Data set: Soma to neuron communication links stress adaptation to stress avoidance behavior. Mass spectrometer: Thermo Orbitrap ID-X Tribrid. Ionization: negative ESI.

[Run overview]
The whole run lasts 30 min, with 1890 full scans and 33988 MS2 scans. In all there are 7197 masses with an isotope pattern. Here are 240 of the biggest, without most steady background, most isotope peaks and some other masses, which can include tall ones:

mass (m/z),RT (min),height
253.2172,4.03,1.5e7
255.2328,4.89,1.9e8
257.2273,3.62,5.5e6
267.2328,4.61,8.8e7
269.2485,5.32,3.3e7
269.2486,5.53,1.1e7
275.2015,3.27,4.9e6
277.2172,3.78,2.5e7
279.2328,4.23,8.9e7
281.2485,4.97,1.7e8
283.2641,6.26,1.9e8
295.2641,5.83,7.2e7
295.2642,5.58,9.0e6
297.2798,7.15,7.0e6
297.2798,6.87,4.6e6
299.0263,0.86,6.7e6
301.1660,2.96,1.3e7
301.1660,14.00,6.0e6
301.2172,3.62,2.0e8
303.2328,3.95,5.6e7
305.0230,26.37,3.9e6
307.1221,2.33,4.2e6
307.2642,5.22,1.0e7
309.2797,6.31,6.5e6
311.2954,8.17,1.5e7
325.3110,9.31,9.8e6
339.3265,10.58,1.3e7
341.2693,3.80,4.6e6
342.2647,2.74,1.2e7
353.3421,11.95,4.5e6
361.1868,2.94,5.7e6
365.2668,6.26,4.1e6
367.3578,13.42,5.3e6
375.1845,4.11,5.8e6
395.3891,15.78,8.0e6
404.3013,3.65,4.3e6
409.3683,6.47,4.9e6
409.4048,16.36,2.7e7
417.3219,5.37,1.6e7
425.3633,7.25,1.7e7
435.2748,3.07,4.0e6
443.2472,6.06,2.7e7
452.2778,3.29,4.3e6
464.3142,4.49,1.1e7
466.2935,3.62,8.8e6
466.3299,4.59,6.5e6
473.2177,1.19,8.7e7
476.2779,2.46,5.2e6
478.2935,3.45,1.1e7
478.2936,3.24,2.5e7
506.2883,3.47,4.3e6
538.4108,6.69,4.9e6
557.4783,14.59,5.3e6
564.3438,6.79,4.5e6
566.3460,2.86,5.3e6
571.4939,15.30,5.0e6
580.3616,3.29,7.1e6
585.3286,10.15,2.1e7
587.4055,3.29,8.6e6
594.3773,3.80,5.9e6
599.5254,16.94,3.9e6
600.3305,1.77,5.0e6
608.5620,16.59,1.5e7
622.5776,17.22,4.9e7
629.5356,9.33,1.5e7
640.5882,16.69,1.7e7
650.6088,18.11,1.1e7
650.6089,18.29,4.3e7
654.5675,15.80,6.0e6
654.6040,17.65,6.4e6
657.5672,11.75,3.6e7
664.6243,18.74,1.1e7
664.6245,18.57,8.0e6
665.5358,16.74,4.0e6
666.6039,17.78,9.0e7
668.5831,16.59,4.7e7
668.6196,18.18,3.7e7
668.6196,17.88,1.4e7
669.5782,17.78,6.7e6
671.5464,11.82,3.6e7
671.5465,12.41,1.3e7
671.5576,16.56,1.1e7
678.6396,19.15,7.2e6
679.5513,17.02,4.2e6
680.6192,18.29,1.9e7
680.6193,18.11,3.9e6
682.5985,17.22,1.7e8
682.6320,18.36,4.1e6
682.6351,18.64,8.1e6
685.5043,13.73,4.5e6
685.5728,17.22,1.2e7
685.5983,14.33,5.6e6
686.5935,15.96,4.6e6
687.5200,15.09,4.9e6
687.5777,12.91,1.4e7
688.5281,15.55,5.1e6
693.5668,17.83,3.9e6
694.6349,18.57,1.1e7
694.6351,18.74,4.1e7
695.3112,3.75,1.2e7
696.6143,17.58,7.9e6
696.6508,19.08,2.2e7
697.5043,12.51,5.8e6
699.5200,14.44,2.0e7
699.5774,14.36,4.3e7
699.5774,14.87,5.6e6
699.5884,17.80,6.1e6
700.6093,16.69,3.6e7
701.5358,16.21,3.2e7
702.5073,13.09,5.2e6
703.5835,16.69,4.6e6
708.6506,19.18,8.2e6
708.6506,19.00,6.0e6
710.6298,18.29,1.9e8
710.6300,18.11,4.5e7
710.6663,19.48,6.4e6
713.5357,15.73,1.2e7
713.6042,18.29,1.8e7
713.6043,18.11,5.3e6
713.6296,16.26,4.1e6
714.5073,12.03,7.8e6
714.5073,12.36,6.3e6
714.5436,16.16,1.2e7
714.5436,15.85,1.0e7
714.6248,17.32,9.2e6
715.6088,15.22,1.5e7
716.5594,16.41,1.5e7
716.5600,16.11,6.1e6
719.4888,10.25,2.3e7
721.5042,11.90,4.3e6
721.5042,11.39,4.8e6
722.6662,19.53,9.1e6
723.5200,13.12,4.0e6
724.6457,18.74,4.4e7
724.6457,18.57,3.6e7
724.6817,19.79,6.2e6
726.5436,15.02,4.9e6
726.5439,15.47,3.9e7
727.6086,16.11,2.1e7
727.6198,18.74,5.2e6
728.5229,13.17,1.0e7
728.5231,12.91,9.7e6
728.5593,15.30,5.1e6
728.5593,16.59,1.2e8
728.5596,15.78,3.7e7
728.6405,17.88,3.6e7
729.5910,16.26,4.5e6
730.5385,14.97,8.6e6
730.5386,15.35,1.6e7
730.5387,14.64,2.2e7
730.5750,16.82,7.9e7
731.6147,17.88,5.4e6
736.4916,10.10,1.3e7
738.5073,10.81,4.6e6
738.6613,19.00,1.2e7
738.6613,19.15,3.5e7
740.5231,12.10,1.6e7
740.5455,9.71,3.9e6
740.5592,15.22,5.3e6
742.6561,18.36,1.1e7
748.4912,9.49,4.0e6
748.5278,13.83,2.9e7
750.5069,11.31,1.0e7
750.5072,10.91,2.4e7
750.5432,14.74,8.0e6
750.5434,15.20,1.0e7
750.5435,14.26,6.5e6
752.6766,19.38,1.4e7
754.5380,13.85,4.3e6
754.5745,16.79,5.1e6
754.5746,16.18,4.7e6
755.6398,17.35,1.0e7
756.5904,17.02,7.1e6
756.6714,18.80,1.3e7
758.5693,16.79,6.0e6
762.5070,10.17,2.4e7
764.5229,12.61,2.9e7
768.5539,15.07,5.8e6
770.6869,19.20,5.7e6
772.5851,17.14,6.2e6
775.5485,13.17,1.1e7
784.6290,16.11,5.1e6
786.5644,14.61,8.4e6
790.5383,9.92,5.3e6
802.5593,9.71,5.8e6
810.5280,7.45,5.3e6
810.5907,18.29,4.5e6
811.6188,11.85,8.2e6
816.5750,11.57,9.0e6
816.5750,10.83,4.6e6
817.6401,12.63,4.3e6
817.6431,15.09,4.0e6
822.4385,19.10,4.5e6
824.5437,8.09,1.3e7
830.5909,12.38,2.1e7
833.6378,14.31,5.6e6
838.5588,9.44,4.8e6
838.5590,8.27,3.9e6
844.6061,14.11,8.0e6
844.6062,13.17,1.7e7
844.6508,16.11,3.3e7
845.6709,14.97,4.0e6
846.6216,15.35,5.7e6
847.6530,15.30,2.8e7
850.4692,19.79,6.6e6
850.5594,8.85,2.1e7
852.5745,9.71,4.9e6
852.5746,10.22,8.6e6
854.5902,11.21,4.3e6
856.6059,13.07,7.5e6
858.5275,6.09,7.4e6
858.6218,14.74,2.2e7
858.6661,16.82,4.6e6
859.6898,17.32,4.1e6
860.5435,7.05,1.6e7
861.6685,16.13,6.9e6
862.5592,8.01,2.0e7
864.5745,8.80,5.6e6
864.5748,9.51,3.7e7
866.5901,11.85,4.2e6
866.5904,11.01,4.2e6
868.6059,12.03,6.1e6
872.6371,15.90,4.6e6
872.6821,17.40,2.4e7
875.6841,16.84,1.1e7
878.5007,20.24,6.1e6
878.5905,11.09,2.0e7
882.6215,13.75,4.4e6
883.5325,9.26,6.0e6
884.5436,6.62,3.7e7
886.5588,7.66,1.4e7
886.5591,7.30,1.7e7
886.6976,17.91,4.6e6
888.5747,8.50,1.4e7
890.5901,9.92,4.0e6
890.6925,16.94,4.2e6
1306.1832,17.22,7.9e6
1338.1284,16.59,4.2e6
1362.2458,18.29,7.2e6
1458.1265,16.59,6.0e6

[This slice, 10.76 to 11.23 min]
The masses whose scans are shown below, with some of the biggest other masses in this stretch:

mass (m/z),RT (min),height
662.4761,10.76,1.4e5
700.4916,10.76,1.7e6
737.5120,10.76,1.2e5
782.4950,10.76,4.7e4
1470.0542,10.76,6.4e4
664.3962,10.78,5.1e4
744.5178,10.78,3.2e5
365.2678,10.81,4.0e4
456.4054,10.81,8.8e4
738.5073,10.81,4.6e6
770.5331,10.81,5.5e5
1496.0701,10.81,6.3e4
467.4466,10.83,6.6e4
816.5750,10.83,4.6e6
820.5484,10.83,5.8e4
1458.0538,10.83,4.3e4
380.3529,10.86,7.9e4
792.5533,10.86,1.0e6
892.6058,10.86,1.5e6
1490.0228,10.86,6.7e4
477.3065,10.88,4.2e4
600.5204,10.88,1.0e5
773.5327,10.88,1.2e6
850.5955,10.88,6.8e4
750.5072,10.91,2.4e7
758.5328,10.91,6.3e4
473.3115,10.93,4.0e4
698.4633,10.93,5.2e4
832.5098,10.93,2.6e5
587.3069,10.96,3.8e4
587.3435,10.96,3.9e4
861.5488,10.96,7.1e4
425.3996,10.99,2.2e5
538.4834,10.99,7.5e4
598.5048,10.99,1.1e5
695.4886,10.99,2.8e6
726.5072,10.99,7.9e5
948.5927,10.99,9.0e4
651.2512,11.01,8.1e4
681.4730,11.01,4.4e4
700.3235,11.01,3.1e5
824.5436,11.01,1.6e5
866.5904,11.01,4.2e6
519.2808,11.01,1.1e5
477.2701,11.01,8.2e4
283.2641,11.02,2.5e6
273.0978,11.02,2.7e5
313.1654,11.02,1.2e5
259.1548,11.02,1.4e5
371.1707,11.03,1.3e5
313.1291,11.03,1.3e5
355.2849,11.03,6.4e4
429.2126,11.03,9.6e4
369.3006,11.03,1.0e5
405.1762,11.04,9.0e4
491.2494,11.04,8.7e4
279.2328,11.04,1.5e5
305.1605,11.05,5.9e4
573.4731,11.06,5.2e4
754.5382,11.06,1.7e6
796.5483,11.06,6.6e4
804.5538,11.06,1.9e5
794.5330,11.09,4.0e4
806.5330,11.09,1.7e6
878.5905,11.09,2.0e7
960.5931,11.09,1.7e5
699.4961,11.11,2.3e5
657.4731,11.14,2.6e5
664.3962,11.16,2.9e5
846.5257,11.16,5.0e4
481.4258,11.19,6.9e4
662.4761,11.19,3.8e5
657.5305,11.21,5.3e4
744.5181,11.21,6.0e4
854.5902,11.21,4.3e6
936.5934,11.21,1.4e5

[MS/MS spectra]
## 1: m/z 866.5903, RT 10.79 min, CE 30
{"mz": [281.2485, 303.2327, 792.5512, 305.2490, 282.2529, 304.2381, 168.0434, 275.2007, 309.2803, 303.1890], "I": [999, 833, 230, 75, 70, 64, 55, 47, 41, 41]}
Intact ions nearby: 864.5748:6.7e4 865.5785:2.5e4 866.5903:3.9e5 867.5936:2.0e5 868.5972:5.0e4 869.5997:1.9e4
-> Lipid: PC 18:1_20:4 (C46H82NO8P, [M+CH3COO]-).
Assigned peaks:
- m/z 168.0434 C4H11NO4P-
- m/z 275.2007 C18H27O2-
- m/z 281.2485 C18H33O2-
- m/z 303.2327 C20H31O2-
- m/z 305.2490 C20H33O2-
- m/z 309.2803 C20H37O2-

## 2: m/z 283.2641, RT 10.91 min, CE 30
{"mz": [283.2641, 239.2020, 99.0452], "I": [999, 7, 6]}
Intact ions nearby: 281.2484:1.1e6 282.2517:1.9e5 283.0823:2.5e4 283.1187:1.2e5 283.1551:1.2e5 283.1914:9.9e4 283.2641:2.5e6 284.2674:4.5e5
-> Likely formula C18H36O2 ([M-H]-, ion C18H35O2-). (p = 0.86). Likely class: Fatty Acyls. This scan alone may not settle the call.
Assigned peaks:
- m/z 99.0452 C5H7O2-
- m/z 239.2020 C15H27O2- (C3H8 lost)
- m/z 283.2641 precursor

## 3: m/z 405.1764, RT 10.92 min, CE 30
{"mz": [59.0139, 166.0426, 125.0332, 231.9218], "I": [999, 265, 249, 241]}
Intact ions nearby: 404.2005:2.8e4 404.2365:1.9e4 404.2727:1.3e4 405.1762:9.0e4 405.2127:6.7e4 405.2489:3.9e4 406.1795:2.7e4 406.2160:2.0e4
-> Ion formula C18H29O10-; adduct and structure open. This scan alone may not settle the call. (p = 0.95) The spectrum may be mixed.
Assigned peaks:
- m/z 59.0139 C2H3O2-

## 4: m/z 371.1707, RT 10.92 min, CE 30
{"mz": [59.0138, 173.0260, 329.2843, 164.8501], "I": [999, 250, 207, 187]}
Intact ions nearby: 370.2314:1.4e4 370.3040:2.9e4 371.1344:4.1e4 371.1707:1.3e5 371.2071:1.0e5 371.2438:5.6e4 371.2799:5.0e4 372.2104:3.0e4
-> Tentative composition C18H27O8-. (p = 0.77) The spectrum may be mixed.
Assigned peaks:
- m/z 59.0138 C2H3O2-

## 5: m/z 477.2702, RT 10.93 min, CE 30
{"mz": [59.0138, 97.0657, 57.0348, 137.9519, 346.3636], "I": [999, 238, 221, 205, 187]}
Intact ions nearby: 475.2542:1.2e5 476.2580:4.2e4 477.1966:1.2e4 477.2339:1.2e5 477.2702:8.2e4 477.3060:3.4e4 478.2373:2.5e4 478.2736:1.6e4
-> Tentative composition C23H41O10-. Another ion of the same compound would help confirm this. (p = 0.88) The spectrum may be mixed.
Assigned peaks:
- m/z 57.0348 C3H5O-
- m/z 59.0138 C2H3O2-
- m/z 97.0657 C6H9O-

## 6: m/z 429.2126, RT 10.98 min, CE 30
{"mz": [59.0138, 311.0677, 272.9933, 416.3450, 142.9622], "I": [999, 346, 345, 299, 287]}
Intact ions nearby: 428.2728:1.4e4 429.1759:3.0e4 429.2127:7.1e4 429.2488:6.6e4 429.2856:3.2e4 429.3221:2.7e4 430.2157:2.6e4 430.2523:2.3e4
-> Tentative composition C21H33O9-. This scan alone may not settle the call. Much of the strong signal is not assigned to this ion. The spectrum may be mixed.

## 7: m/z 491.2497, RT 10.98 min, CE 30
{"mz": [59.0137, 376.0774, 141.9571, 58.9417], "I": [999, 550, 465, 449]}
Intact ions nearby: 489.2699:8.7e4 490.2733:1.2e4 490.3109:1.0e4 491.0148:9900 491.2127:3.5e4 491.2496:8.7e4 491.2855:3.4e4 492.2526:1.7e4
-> Tentative composition C23H39O11-. Another ion of the same compound would help confirm this. Much of the strong signal is not assigned to this ion.

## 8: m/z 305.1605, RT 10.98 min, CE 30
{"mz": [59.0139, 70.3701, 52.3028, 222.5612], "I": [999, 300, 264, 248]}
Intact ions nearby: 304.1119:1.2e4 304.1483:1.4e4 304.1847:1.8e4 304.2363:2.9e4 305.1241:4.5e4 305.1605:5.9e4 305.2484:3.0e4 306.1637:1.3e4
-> Ion formula C14H25O7-; adduct and structure open. This scan alone may not settle the call. (p = 0.95) The spectrum may be mixed.
Assigned peaks:
- m/z 59.0139 C2H3O2-

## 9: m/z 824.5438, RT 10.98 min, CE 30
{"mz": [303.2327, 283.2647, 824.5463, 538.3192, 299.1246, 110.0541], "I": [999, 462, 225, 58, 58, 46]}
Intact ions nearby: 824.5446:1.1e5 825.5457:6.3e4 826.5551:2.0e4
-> Tentative composition C45H79NO10P-. (p = 0.83). Likely class: Glycerophospholipids.
Assigned peaks:
- m/z 283.2647 C18H35O2-
- m/z 303.2327 C20H31O2-
- m/z 824.5463 precursor

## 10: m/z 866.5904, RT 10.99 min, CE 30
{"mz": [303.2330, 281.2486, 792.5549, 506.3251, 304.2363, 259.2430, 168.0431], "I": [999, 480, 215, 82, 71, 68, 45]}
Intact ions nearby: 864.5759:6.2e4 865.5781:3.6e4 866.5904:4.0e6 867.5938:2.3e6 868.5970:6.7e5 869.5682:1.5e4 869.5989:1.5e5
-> PC 18:1_20:4, C46H82NO8P, [M+CH3COO]-; phosphatidylcholine by its class-specific fragments.
Assigned peaks:
- m/z 168.0431 C4H11NO4P-
- m/z 259.2430 C19H31-
- m/z 281.2486 C18H33O2-
- m/z 303.2330 C20H31O2-
- m/z 506.3251 C25H49NO7P-
- m/z 792.5549 C45H79NO8P- (C3H6O2 lost)

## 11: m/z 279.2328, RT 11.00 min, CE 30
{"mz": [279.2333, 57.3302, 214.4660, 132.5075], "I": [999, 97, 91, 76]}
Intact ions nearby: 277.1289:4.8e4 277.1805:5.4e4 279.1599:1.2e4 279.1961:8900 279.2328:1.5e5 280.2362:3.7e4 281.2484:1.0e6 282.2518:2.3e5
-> Tentative composition C18H31O2-. This scan alone may not settle the call.

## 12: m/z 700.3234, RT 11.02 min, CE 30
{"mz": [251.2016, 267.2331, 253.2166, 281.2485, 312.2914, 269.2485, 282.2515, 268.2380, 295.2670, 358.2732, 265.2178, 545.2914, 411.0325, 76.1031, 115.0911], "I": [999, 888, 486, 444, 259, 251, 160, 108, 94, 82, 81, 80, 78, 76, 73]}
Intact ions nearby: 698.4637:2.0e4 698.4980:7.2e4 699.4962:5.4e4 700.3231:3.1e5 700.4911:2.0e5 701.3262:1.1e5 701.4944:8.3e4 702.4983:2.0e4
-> Formula: undetermined. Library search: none.

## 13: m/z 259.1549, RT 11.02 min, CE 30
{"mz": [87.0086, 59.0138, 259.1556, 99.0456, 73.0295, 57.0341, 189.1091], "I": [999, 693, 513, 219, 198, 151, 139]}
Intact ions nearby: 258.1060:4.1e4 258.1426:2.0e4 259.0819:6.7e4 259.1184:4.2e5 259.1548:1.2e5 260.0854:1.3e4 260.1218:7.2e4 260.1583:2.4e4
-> Ion formula C13H23O5-; adduct and structure open. (p = 1.00).
Assigned peaks:
- m/z 57.0341 C3H5O-
- m/z 59.0138 C2H3O2-
- m/z 73.0295 C3H5O2-
- m/z 87.0086 C3H3O3-
- m/z 99.0456 C5H7O2-
- m/z 259.1556 precursor

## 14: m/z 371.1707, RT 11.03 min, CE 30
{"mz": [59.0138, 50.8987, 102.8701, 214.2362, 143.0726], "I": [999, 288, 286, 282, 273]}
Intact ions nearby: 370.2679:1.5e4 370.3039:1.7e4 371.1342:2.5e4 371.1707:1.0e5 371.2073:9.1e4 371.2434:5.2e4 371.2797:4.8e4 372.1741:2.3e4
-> Tentative composition C18H27O8-. The spectrum may be mixed.

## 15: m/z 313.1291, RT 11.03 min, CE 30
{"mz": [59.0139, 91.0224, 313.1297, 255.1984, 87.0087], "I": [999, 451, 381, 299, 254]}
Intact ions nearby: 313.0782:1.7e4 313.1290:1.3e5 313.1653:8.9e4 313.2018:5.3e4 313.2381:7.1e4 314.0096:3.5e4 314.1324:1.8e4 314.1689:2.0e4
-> Tentative composition C15H21O7-. This scan alone may not settle the call. (p = 0.74) The spectrum may be mixed.
Assigned peaks:
- m/z 59.0139 C2H3O2-
- m/z 87.0087 C3H3O3-
- m/z 313.1297 precursor

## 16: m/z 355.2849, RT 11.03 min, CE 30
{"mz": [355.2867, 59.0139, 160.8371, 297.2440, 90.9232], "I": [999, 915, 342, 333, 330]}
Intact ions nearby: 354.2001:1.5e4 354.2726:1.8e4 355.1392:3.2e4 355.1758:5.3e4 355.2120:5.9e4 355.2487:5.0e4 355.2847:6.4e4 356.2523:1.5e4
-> Ion formula C21H39O4-; adduct and structure open. (p = 0.99).
Assigned peaks:
- m/z 59.0139 C2H3O2-
- m/z 297.2440 C18H33O3- (C3H6O lost)
- m/z 355.2867 precursor

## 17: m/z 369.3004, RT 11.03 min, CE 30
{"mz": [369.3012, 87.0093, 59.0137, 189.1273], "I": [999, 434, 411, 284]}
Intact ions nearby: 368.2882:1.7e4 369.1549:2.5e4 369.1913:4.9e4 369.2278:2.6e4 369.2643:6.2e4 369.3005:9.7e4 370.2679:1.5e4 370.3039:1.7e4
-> Ion formula C22H41O4-; adduct and structure open. (p = 0.92).
Assigned peaks:
- m/z 59.0137 C2H3O2-
- m/z 87.0093 C3H3O3-
- m/z 369.3012 precursor

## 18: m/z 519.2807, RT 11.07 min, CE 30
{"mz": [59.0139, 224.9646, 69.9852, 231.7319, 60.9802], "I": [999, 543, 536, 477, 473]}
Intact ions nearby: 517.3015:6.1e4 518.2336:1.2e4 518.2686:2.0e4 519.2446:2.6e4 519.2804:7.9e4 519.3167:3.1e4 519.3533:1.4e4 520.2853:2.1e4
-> Tentative composition C25H43O11-. This scan alone may not settle the call. Much of the strong signal is not assigned to this ion.

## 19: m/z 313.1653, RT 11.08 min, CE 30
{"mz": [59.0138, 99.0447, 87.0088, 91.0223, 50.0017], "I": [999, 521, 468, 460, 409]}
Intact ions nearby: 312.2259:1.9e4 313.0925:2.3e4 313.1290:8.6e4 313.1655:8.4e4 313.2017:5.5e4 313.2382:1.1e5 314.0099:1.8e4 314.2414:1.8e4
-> Ion formula C16H25O6-; adduct and structure open. (p = 0.94).
Assigned peaks:
- m/z 59.0138 C2H3O2-
- m/z 87.0088 C3H3O3-
- m/z 99.0447 C5H7O2-

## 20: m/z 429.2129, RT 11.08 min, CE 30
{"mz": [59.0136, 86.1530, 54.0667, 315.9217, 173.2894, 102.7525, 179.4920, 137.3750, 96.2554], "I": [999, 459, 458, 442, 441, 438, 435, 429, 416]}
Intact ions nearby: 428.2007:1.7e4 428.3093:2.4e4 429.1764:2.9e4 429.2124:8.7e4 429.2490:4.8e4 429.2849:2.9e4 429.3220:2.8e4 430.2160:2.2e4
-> Tentative composition C21H33O9-. This scan alone may not settle the call. Much of the strong signal is not assigned to this ion. The spectrum may be mixed.

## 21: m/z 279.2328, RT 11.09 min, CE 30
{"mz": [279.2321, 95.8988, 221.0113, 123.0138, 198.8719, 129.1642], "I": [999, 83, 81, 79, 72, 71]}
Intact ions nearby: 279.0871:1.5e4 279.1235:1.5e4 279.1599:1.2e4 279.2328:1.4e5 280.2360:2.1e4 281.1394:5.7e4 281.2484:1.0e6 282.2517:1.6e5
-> Tentative composition C18H31O2-. This scan alone may not settle the call.

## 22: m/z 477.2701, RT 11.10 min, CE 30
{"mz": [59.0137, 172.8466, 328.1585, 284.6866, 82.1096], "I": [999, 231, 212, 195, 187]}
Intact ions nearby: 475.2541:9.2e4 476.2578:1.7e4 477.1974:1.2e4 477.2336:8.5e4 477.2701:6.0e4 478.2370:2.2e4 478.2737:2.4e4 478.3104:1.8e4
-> Tentative composition C23H41O10-. Another ion of the same compound would help confirm this. (p = 0.84) The spectrum may be mixed.
Assigned peaks:
- m/z 59.0137 C2H3O2-

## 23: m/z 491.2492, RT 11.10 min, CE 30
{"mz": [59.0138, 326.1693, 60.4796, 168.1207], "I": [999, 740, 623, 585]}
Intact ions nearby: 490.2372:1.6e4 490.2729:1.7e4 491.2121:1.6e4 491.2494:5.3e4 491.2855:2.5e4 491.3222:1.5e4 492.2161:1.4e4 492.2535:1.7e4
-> Tentative composition C23H39O11-. This scan alone may not settle the call. Much of the strong signal is not assigned to this ion. The spectrum may be mixed.

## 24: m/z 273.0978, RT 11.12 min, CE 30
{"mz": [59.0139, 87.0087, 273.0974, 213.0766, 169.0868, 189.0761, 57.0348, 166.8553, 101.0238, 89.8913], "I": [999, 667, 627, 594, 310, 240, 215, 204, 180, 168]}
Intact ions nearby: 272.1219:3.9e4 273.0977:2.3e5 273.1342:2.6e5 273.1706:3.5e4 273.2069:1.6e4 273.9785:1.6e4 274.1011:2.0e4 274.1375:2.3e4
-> Ion formula C12H17O7-; adduct and structure open. (p = 0.99).
Assigned peaks:
- m/z 57.0348 C3H5O-
- m/z 59.0139 C2H3O2-
- m/z 87.0087 C3H3O3-
- m/z 101.0238 C4H5O3-
- m/z 169.0868 C9H13O3-
- m/z 189.0761 C8H13O5- (C4H4O2 lost)
- m/z 213.0766 C10H13O5- (C2H4O2 lost)
- m/z 273.0974 precursor

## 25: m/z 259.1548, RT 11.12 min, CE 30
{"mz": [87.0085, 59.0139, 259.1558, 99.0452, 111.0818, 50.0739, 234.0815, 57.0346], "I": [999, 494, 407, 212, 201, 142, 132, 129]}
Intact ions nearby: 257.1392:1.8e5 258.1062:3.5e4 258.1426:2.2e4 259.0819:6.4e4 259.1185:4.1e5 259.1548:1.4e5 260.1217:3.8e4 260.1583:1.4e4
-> Ion formula C13H23O5-; adduct and structure open. (p = 1.00).
Assigned peaks:
- m/z 57.0346 C3H5O-
- m/z 59.0139 C2H3O2-
- m/z 87.0085 C3H3O3-
- m/z 99.0452 C5H7O2-
- m/z 111.0818 C7H11O-
- m/z 259.1558 precursor

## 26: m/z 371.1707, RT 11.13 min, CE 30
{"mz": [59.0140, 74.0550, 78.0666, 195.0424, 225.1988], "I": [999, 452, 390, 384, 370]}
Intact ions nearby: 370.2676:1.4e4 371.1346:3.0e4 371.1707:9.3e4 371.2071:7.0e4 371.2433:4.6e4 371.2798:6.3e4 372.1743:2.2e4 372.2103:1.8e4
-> Tentative composition C18H27O8-. Much of the strong signal is not assigned to this ion. The spectrum may be mixed.

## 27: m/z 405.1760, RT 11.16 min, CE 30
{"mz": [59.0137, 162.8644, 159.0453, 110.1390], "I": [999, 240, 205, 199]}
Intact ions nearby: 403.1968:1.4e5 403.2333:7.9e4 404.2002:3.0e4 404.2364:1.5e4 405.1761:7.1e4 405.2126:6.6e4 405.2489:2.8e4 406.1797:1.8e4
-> Tentative composition C18H29O10-. (p = 0.84) The spectrum may be mixed.
Assigned peaks:
- m/z 59.0137 C2H3O2-
- m/z 159.0453 C10H7O2-

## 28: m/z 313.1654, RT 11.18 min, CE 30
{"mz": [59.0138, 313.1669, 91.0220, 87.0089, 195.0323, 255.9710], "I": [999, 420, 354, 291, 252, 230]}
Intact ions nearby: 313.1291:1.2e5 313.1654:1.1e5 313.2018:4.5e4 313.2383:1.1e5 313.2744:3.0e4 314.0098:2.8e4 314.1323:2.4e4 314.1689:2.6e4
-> Tentative composition C16H25O6-. This scan alone may not settle the call. (p = 0.83) The spectrum may be mixed.
Assigned peaks:
- m/z 59.0138 C2H3O2-
- m/z 87.0089 C3H3O3-
- m/z 313.1669 precursor

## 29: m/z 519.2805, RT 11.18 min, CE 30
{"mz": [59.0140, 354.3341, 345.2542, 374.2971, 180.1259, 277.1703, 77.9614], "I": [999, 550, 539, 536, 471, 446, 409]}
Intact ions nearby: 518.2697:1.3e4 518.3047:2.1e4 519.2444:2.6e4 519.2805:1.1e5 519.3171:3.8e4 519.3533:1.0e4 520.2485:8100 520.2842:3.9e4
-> Tentative composition C25H43O11-. This scan alone may not settle the call. Much of the strong signal is not assigned to this ion.

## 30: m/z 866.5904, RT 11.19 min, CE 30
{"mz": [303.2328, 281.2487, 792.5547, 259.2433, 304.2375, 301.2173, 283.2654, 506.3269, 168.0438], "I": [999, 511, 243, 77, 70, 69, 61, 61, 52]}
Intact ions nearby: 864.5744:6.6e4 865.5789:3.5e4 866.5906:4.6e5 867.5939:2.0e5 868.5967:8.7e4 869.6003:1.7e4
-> phosphatidylcholine; PC 18:1_20:4; C46H82NO8P; [M+CH3COO]-. Double-bond positions are not determined.
Assigned peaks:
- m/z 168.0438 C4H11NO4P-
- m/z 259.2433 C19H31-
- m/z 281.2487 C18H33O2-
- m/z 301.2173 C20H29O2-
- m/z 303.2328 C20H31O2-
- m/z 792.5547 C45H79NO8P- (C3H6O2 lost)

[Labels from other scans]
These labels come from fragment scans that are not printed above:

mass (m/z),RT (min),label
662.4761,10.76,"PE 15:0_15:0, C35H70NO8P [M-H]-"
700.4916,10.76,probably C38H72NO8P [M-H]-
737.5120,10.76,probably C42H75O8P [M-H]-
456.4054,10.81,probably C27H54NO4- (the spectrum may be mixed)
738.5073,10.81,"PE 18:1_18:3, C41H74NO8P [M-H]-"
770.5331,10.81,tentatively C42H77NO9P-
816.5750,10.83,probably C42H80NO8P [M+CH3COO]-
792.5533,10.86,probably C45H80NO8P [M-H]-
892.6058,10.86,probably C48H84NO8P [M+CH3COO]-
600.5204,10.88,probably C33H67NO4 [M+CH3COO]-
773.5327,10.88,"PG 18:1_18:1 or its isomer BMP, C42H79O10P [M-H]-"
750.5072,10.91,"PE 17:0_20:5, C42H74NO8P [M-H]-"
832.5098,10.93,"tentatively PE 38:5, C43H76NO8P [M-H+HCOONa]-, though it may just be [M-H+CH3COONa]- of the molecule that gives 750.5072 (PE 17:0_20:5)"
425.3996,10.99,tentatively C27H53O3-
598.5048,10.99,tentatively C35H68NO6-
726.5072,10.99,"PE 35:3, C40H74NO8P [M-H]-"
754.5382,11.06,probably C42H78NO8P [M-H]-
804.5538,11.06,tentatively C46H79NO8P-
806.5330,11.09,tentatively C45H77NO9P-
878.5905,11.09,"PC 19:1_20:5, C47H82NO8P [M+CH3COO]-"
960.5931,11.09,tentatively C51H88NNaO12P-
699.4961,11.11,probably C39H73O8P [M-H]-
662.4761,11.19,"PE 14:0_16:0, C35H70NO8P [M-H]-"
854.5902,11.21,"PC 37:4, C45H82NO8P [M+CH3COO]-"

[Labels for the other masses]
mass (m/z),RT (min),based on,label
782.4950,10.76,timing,probably [M-H+CH3COONa]- of the molecule that gives 700.4916 (C38H72NO8P)
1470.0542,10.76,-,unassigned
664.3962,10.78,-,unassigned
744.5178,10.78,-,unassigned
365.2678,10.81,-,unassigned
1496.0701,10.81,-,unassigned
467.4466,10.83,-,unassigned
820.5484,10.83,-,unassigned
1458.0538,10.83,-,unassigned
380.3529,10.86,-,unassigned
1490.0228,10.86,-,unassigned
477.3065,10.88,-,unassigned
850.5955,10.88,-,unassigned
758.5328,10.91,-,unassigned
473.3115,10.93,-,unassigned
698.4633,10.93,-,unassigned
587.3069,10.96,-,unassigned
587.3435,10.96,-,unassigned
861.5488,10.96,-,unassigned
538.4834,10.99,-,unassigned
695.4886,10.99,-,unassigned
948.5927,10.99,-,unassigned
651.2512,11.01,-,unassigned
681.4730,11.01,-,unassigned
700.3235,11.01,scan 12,unassigned
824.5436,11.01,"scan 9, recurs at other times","tentatively C45H79NO10P- (perhaps background, or a peak's tail)"
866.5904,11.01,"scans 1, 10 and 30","PC 18:1_20:4, C46H82NO8P [M+CH3COO]-"
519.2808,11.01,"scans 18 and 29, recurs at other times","tentatively C25H43O11- (the spectrum may be mixed) (perhaps background, or a peak's tail)"
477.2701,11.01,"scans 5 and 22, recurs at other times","tentatively C23H41O10- (the spectrum may be mixed) (perhaps background, or a peak's tail)"
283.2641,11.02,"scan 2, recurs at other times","probably C18H36O2 [M-H]- (perhaps background, or a peak's tail)"
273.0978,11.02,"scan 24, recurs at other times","C12H17O7- (perhaps background, or a peak's tail)"
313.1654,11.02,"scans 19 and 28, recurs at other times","C16H25O6- (perhaps background, or a peak's tail)"
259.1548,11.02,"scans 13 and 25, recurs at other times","C13H23O5- (perhaps background, or a peak's tail)"
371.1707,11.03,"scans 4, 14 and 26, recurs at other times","tentatively C18H27O8- (the spectrum may be mixed) (perhaps background, or a peak's tail)"
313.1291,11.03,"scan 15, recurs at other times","tentatively C15H21O7- (the spectrum may be mixed) (perhaps background, or a peak's tail)"
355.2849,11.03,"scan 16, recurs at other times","C21H39O4- (perhaps background, or a peak's tail)"
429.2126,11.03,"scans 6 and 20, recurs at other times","tentatively C21H33O9- (the spectrum may be mixed) (perhaps background, or a peak's tail)"
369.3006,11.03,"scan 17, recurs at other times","C22H41O4- (perhaps background, or a peak's tail)"
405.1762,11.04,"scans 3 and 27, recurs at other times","probably C18H29O10- (the spectrum may be mixed) (perhaps background, or a peak's tail)"
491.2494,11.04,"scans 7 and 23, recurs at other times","tentatively C23H39O11- (the spectrum may be mixed) (perhaps background, or a peak's tail)"
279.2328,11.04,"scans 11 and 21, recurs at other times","tentatively C18H31O2- (perhaps background, or a peak's tail)"
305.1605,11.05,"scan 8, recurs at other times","probably C14H25O7- (the spectrum may be mixed) (perhaps background, or a peak's tail)"
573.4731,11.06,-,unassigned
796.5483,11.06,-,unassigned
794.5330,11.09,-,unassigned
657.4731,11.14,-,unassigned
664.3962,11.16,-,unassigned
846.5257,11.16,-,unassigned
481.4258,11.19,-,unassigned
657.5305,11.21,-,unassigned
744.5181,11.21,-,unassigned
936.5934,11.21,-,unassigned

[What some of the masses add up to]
- At 10.76 min, 2 masses probably come from one molecule, C38H72NO8P: 700.4916 [M-H]- and 782.4950 [M-H+CH3COONa]-.